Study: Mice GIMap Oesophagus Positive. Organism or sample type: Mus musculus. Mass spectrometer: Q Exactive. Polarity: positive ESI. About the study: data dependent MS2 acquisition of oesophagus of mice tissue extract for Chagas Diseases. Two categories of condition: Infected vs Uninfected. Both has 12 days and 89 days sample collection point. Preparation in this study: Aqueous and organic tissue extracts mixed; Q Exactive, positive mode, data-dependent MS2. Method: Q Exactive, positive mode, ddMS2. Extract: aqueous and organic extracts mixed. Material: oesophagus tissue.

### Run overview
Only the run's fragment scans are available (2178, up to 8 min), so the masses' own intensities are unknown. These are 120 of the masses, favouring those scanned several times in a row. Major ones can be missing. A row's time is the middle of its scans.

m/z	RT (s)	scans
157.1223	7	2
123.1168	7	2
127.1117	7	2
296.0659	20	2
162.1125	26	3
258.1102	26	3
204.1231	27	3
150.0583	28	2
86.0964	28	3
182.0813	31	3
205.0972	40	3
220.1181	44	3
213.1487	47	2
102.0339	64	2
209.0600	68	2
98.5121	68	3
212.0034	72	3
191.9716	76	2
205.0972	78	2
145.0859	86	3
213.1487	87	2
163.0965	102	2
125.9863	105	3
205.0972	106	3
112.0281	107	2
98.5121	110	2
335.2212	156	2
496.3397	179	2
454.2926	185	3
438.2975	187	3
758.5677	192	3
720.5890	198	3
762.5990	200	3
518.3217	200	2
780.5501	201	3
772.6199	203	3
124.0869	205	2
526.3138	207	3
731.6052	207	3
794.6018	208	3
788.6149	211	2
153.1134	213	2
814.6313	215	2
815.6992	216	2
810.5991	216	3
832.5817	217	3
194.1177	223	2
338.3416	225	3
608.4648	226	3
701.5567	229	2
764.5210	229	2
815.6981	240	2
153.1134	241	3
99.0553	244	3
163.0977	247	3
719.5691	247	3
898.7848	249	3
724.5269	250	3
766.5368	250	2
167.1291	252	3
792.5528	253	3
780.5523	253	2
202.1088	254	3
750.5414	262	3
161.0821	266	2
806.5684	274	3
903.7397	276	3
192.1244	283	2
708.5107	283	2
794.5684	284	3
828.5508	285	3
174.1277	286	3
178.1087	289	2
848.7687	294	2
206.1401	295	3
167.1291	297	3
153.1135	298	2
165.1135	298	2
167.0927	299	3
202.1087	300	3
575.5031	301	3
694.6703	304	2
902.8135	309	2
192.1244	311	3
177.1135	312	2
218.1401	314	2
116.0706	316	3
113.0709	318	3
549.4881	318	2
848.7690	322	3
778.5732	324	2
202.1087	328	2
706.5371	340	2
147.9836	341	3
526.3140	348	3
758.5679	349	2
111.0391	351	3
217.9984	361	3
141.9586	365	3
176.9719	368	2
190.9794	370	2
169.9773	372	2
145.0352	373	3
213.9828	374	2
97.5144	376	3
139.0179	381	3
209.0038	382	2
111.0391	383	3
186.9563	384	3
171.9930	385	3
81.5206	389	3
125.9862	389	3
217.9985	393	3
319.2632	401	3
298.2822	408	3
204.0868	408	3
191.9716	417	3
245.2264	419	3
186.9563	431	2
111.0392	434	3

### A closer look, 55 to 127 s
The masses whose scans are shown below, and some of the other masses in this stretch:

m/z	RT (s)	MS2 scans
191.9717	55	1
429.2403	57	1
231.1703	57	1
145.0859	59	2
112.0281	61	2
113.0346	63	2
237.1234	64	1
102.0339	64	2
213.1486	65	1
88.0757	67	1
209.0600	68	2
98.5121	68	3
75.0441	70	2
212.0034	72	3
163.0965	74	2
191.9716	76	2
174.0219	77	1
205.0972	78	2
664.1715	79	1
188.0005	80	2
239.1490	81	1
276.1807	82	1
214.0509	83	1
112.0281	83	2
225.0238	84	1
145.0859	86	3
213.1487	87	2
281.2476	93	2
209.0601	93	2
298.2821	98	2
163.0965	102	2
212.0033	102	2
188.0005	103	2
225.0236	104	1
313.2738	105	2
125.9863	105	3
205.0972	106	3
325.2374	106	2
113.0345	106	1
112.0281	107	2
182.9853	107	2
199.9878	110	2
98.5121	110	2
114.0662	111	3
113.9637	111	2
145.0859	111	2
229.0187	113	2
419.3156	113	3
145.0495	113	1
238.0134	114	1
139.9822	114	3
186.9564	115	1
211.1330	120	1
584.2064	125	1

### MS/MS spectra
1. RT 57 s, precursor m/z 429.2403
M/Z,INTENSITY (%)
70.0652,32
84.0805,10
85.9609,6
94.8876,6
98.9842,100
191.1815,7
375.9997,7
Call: Fragments with one fitting formula: 84.0805 C5H10N+, 70.0652 C4H8N+. Often a marker: 70.0652 (proline immonium); isomers are possible.

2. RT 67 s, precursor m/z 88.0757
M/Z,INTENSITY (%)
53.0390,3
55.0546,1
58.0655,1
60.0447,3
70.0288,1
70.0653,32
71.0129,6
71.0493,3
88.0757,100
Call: Composition C4H10NO+; not identified further. This scan alone may not settle the call. Confidence 0.97.
Annotated peaks: m/z 88.0757 C4H10NO+ (precursor); m/z 71.0493 C4H7O+; m/z 70.0653 C4H8N+; m/z 60.0447 C2H6NO+; m/z 53.0390 C4H5+

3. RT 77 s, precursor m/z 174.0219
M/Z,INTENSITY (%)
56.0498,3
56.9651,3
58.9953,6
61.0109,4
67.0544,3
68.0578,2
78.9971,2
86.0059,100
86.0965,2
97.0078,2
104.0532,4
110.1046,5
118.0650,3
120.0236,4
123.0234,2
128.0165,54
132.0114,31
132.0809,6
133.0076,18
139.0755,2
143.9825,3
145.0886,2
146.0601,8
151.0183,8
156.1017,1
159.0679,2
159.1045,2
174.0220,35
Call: Best ion formula, uncertain: C6H8NO3S+. Confidence 0.53.
Annotated peaks: m/z 174.0220 C6H8NO3S+ (precursor); m/z 132.0114 C4H6NO2S+; m/z 128.0165 C5H6NOS+; m/z 86.0059 C3H4NS+; m/z 58.9953 C2H3S+
Possible structures for C6H7NO3S [M+H]+ (probability): 13% CC(=O)C1=NC(C(=O)O)CS1 (in silico); 87% not listed

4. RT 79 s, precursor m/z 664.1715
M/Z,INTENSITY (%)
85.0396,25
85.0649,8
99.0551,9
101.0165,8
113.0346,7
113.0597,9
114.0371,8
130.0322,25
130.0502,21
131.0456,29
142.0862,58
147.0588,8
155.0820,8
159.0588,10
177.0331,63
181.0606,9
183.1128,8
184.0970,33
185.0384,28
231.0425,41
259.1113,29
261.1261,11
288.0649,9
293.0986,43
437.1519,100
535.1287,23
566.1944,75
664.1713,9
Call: Losses from the precursor: H3PO4 to 566.1944, C5H7NO3 to 535.1287. Fragments with one fitting formula: 155.0820 C7H11N2O2+, 142.0862 C7H12NO2+, 130.0502 C5H8NO3+, 113.0597 C6H9O2+, 113.0346 C4H5N2O2+, 99.0551 C4H7N2O+, 85.0649 C5H9O+, 85.0396 C3H5N2O+.

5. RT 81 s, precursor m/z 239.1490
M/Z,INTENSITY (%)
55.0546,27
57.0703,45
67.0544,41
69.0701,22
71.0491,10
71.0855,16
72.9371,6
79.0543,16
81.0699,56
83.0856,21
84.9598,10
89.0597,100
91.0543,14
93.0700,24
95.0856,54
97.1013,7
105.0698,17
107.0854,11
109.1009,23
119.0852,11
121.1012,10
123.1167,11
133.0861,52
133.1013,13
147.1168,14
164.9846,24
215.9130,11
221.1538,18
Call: Best ion formula, uncertain: C10H23O6+. Confidence 0.80.
Annotated peaks: m/z 133.0861 C6H13O3+; m/z 123.1167 C9H15+; m/z 121.1012 C9H13+; m/z 119.0852 C9H11+; m/z 109.1009 C8H13+; m/z 107.0854 C8H11+; m/z 105.0698 C8H9+; m/z 97.1013 C7H13+; m/z 95.0856 C7H11+; m/z 93.0700 C7H9+; m/z 91.0543 C7H7+; m/z 89.0597 C4H9O2+; m/z 83.0856 C6H11+; m/z 81.0699 C6H9+; m/z 79.0543 C6H7+; m/z 71.0855 C5H11+; m/z 71.0491 C4H7O+; m/z 69.0701 C5H9+; m/z 67.0544 C5H7+; m/z 57.0703 C4H9+; m/z 55.0546 C4H7+
Possible structures for C10H22O6 [M+H]+ (probability): 4% 5-(2-hydroxyethyl)octane-1,1,1,7,8-pentol, OCCC(CCCC(O)(O)O)CC(O)CO; 4% 4-methylnonane-1,2,3,7,8,9-hexol, CC(CCC(O)C(O)CO)C(O)C(O)CO; 4% 4-(2,3-dihydroxypropyl)heptane-1,2,6,7-tetrol, OCC(O)CC(CC(O)CO)CC(O)CO; 88% not listed

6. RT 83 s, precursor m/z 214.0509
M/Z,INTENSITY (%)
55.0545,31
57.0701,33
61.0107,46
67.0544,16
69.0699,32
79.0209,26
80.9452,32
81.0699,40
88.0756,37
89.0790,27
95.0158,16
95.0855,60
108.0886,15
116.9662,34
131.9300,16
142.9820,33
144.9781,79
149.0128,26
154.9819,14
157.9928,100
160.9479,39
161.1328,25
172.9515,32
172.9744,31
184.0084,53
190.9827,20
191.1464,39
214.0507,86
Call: Composition C7H13NNaO3S+; not identified further. This ion alone may not settle the call.

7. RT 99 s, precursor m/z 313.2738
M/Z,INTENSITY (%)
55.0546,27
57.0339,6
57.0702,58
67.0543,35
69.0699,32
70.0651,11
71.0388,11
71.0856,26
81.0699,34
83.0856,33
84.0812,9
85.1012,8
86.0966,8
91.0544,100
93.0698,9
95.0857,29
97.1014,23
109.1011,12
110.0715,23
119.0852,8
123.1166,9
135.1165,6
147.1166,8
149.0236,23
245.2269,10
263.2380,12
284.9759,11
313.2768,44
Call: Fragments with one fitting formula: 123.1166 C9H15+, 110.0715 C5H8N3+, 109.1011 C8H13+, 97.1014 C7H13+, 95.0857 C7H11+, 93.0698 C7H9+, 91.0544 C7H7+, 86.0966 C5H12N+, 85.1012 C6H13+, 84.0812 C5H10N+, 83.0856 C6H11+, 81.0699 C6H9+, 71.0856 C5H11+, 70.0651 C4H8N+, 69.0699 C5H9+, 67.0543 C5H7+, 57.0702 C4H9+, 57.0339 C3H5O+, 55.0546 C4H7+. Often a marker: 110.0715 (histidine immonium), 91.0544 (benzyl or tropylium); isomers are possible.

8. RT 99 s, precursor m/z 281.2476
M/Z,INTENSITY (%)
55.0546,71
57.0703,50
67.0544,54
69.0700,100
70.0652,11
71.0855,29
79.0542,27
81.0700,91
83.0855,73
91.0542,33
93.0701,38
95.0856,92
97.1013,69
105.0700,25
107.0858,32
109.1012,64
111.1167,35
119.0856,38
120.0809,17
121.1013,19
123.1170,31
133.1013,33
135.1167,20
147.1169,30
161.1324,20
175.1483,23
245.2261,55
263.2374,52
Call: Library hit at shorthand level: FA 18:2 | C18H32O2 | [M+H]+.
Annotated peaks: m/z 263.2374 C18H31O+; m/z 245.2261 C18H29+; m/z 147.1169 C11H15+; m/z 135.1167 C10H15+; m/z 133.1013 C10H13+; m/z 123.1170 C9H15+; m/z 121.1013 C9H13+; m/z 119.0856 C9H11+; m/z 111.1167 C8H15+; m/z 109.1012 C8H13+; m/z 107.0858 C8H11+; m/z 105.0700 C8H9+; m/z 97.1013 C7H13+; m/z 95.0856 C7H11+; m/z 93.0701 C7H9+; m/z 91.0542 C7H7+; m/z 83.0855 C6H11+; m/z 81.0700 C6H9+; m/z 79.0542 C6H7+; m/z 71.0855 C5H11+; m/z 69.0700 C5H9+; m/z 67.0544 C5H7+; m/z 57.0703 C4H9+; m/z 55.0546 C4H7+

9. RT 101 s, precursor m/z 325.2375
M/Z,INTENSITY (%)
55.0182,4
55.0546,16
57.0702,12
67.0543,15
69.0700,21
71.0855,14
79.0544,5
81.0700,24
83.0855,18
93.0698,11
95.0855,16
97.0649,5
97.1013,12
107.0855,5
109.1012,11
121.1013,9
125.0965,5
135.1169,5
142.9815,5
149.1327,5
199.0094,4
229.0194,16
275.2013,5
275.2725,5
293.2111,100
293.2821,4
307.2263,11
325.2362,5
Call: Composition C19H33O4+; not identified further. Confidence 1.00.
Annotated peaks: m/z 325.2362 C19H33O4+ (precursor); m/z 307.2263 C19H31O3+; m/z 293.2111 C18H29O3+; m/z 275.2013 C18H27O2+; m/z 149.1327 C11H17+; m/z 135.1169 C10H15+; m/z 125.0965 C8H13O+; m/z 121.1013 C9H13+; m/z 109.1012 C8H13+; m/z 107.0855 C8H11+; m/z 97.1013 C7H13+; m/z 97.0649 C6H9O+; m/z 95.0855 C7H11+; m/z 93.0698 C7H9+; m/z 83.0855 C6H11+; m/z 81.0700 C6H9+; m/z 79.0544 C6H7+; m/z 71.0855 C5H11+; m/z 69.0700 C5H9+; m/z 67.0543 C5H7+; m/z 57.0702 C4H9+; m/z 55.0546 C4H7+

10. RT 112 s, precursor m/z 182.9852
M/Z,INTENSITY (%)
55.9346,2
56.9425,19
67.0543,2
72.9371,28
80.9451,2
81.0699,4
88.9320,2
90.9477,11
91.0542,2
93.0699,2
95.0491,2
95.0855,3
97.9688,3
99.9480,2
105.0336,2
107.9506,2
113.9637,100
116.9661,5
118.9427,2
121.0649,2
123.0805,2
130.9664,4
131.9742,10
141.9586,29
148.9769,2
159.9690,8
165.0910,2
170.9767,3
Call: Reads as inorganic or metal-containing ion. Confidence 0.80.

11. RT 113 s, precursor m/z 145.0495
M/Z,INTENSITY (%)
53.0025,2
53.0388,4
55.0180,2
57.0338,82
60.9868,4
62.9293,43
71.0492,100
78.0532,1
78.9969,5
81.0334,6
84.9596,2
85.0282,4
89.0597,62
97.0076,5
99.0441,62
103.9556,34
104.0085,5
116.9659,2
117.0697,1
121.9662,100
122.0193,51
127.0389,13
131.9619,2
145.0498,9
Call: Composition C6H9O4+; not identified further. May be an in-source fragment. Confidence 1.00.
Annotated peaks: m/z 145.0498 C6H9O4+ (precursor); m/z 127.0389 C6H7O3+; m/z 99.0441 C5H7O2+; m/z 89.0597 C4H9O2+; m/z 85.0282 C4H5O2+; m/z 81.0334 C5H5O+; m/z 71.0492 C4H7O+; m/z 57.0338 C3H5O+

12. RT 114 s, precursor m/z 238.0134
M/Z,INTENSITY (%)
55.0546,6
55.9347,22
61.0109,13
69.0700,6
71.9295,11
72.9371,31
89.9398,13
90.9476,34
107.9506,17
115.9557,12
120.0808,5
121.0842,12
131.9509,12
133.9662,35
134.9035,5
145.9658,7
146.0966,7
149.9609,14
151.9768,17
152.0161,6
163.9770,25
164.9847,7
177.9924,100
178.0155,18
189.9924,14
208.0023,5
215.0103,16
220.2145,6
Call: Reads as inorganic or metal-containing ion. Confidence 0.80.

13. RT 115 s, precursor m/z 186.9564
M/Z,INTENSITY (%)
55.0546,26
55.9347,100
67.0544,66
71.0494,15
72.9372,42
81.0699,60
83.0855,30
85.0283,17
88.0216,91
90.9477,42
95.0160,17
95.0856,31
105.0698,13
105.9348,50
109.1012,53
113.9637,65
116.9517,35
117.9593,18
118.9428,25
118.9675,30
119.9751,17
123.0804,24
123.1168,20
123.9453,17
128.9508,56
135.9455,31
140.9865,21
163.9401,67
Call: Reads as inorganic or metal-containing ion. Confidence 0.80.

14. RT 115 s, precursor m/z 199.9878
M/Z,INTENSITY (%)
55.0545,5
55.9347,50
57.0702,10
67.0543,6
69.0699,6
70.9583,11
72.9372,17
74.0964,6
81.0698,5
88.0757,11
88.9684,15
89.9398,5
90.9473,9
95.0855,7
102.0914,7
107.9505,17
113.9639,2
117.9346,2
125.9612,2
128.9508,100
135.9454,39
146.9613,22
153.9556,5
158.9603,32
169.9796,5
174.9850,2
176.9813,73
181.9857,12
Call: Reads as inorganic or metal-containing ion. Confidence 0.80.

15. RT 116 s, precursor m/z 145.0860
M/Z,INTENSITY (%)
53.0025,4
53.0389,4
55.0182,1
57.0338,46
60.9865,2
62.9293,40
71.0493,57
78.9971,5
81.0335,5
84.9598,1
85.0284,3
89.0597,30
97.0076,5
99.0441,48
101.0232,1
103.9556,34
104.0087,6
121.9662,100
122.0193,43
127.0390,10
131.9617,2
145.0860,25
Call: Composition C7H13O3+; not identified further. Much of the strong signal is not assigned to this ion.

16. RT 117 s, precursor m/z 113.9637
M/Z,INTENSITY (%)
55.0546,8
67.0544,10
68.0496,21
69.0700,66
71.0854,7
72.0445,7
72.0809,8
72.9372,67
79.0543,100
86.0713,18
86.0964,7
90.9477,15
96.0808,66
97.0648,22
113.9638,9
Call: Probably not a sample metabolite as such: iron adduct ion, FeC2H4NO+. Confidence 0.97.

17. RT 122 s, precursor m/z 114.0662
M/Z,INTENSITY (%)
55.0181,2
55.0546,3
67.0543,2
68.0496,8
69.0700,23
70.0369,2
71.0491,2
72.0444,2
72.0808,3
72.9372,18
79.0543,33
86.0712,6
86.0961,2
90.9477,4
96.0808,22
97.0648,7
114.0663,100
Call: Composition C4H8N3O+; not identified further.

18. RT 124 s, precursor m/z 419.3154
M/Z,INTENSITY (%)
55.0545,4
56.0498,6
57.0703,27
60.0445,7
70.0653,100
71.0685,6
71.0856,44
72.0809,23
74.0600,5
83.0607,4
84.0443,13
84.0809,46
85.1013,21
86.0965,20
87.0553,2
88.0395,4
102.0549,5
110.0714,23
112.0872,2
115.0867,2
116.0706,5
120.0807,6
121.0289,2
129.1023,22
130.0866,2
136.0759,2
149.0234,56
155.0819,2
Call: Fragments with one fitting formula: 129.1023 C6H13N2O+, 120.0807 C8H10N+, 116.0706 C5H10NO2+, 110.0714 C5H8N3+, 102.0549 C4H8NO2+, 86.0965 C5H12N+, 85.1013 C6H13+, 84.0809 C5H10N+, 84.0443 C4H6NO+, 72.0809 C4H10N+, 71.0856 C5H11+, 70.0653 C4H8N+, 60.0445 C2H6NO+, 57.0703 C4H9+, 56.0498 C3H6N+. Often a marker: 110.0714 (histidine immonium), 86.0965 (leucine or isoleucine immonium), 84.0809 (lysine or pipecolate immonium); isomers are possible.

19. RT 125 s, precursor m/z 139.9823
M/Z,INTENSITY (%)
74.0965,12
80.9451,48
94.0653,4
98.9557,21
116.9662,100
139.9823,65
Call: Reads as inorganic or metal-containing ion. Confidence 0.80.

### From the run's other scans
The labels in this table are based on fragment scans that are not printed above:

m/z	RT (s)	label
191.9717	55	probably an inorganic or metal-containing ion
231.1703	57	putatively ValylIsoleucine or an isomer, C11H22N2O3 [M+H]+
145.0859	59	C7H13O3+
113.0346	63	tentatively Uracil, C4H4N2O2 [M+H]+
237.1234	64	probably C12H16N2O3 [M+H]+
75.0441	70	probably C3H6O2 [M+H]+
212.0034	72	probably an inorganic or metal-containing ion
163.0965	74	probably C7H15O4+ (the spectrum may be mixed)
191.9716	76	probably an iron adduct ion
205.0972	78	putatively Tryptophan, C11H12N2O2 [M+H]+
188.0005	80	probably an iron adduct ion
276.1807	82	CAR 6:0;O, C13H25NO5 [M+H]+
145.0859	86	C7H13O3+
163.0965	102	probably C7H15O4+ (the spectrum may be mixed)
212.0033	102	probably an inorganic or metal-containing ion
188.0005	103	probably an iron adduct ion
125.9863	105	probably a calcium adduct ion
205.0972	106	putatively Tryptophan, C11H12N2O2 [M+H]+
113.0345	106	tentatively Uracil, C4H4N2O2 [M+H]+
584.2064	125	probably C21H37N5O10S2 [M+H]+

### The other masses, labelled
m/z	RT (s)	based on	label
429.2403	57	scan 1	unknown
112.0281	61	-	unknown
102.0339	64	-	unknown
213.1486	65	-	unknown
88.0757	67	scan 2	probably C4H10NO+
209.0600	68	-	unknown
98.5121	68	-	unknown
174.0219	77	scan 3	tentatively C6H8NO3S+
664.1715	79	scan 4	unknown
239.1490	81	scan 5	tentatively C10H23O6+
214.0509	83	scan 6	probably C7H13NNaO3S+
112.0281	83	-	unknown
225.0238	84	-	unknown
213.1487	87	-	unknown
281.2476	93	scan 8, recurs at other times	putatively FA 18:2, C18H32O2 [M+H]+ (perhaps background, or a peak's tail)
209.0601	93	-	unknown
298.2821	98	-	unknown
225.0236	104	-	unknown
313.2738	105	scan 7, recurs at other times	unknown (perhaps background, or a peak's tail)
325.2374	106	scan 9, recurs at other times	C19H33O4+ (perhaps background, or a peak's tail)
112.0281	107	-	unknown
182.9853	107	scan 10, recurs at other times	probably an inorganic or metal-containing ion (perhaps background, or a peak's tail)
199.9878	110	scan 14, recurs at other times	probably an inorganic or metal-containing ion (perhaps background, or a peak's tail)
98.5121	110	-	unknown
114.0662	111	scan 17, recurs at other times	probably C4H8N3O+ (perhaps background, or a peak's tail)
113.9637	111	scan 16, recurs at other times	probably an iron adduct ion (perhaps background, or a peak's tail)
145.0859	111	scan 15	probably C7H13O3+ (the spectrum may be mixed)
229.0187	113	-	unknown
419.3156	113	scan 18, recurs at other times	unknown (perhaps background, or a peak's tail)
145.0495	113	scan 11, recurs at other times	C6H9O4+ (perhaps background, or a peak's tail)
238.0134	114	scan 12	probably an inorganic or metal-containing ion
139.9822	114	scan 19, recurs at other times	probably an inorganic or metal-containing ion (perhaps background, or a peak's tail)
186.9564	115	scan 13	probably an inorganic or metal-containing ion
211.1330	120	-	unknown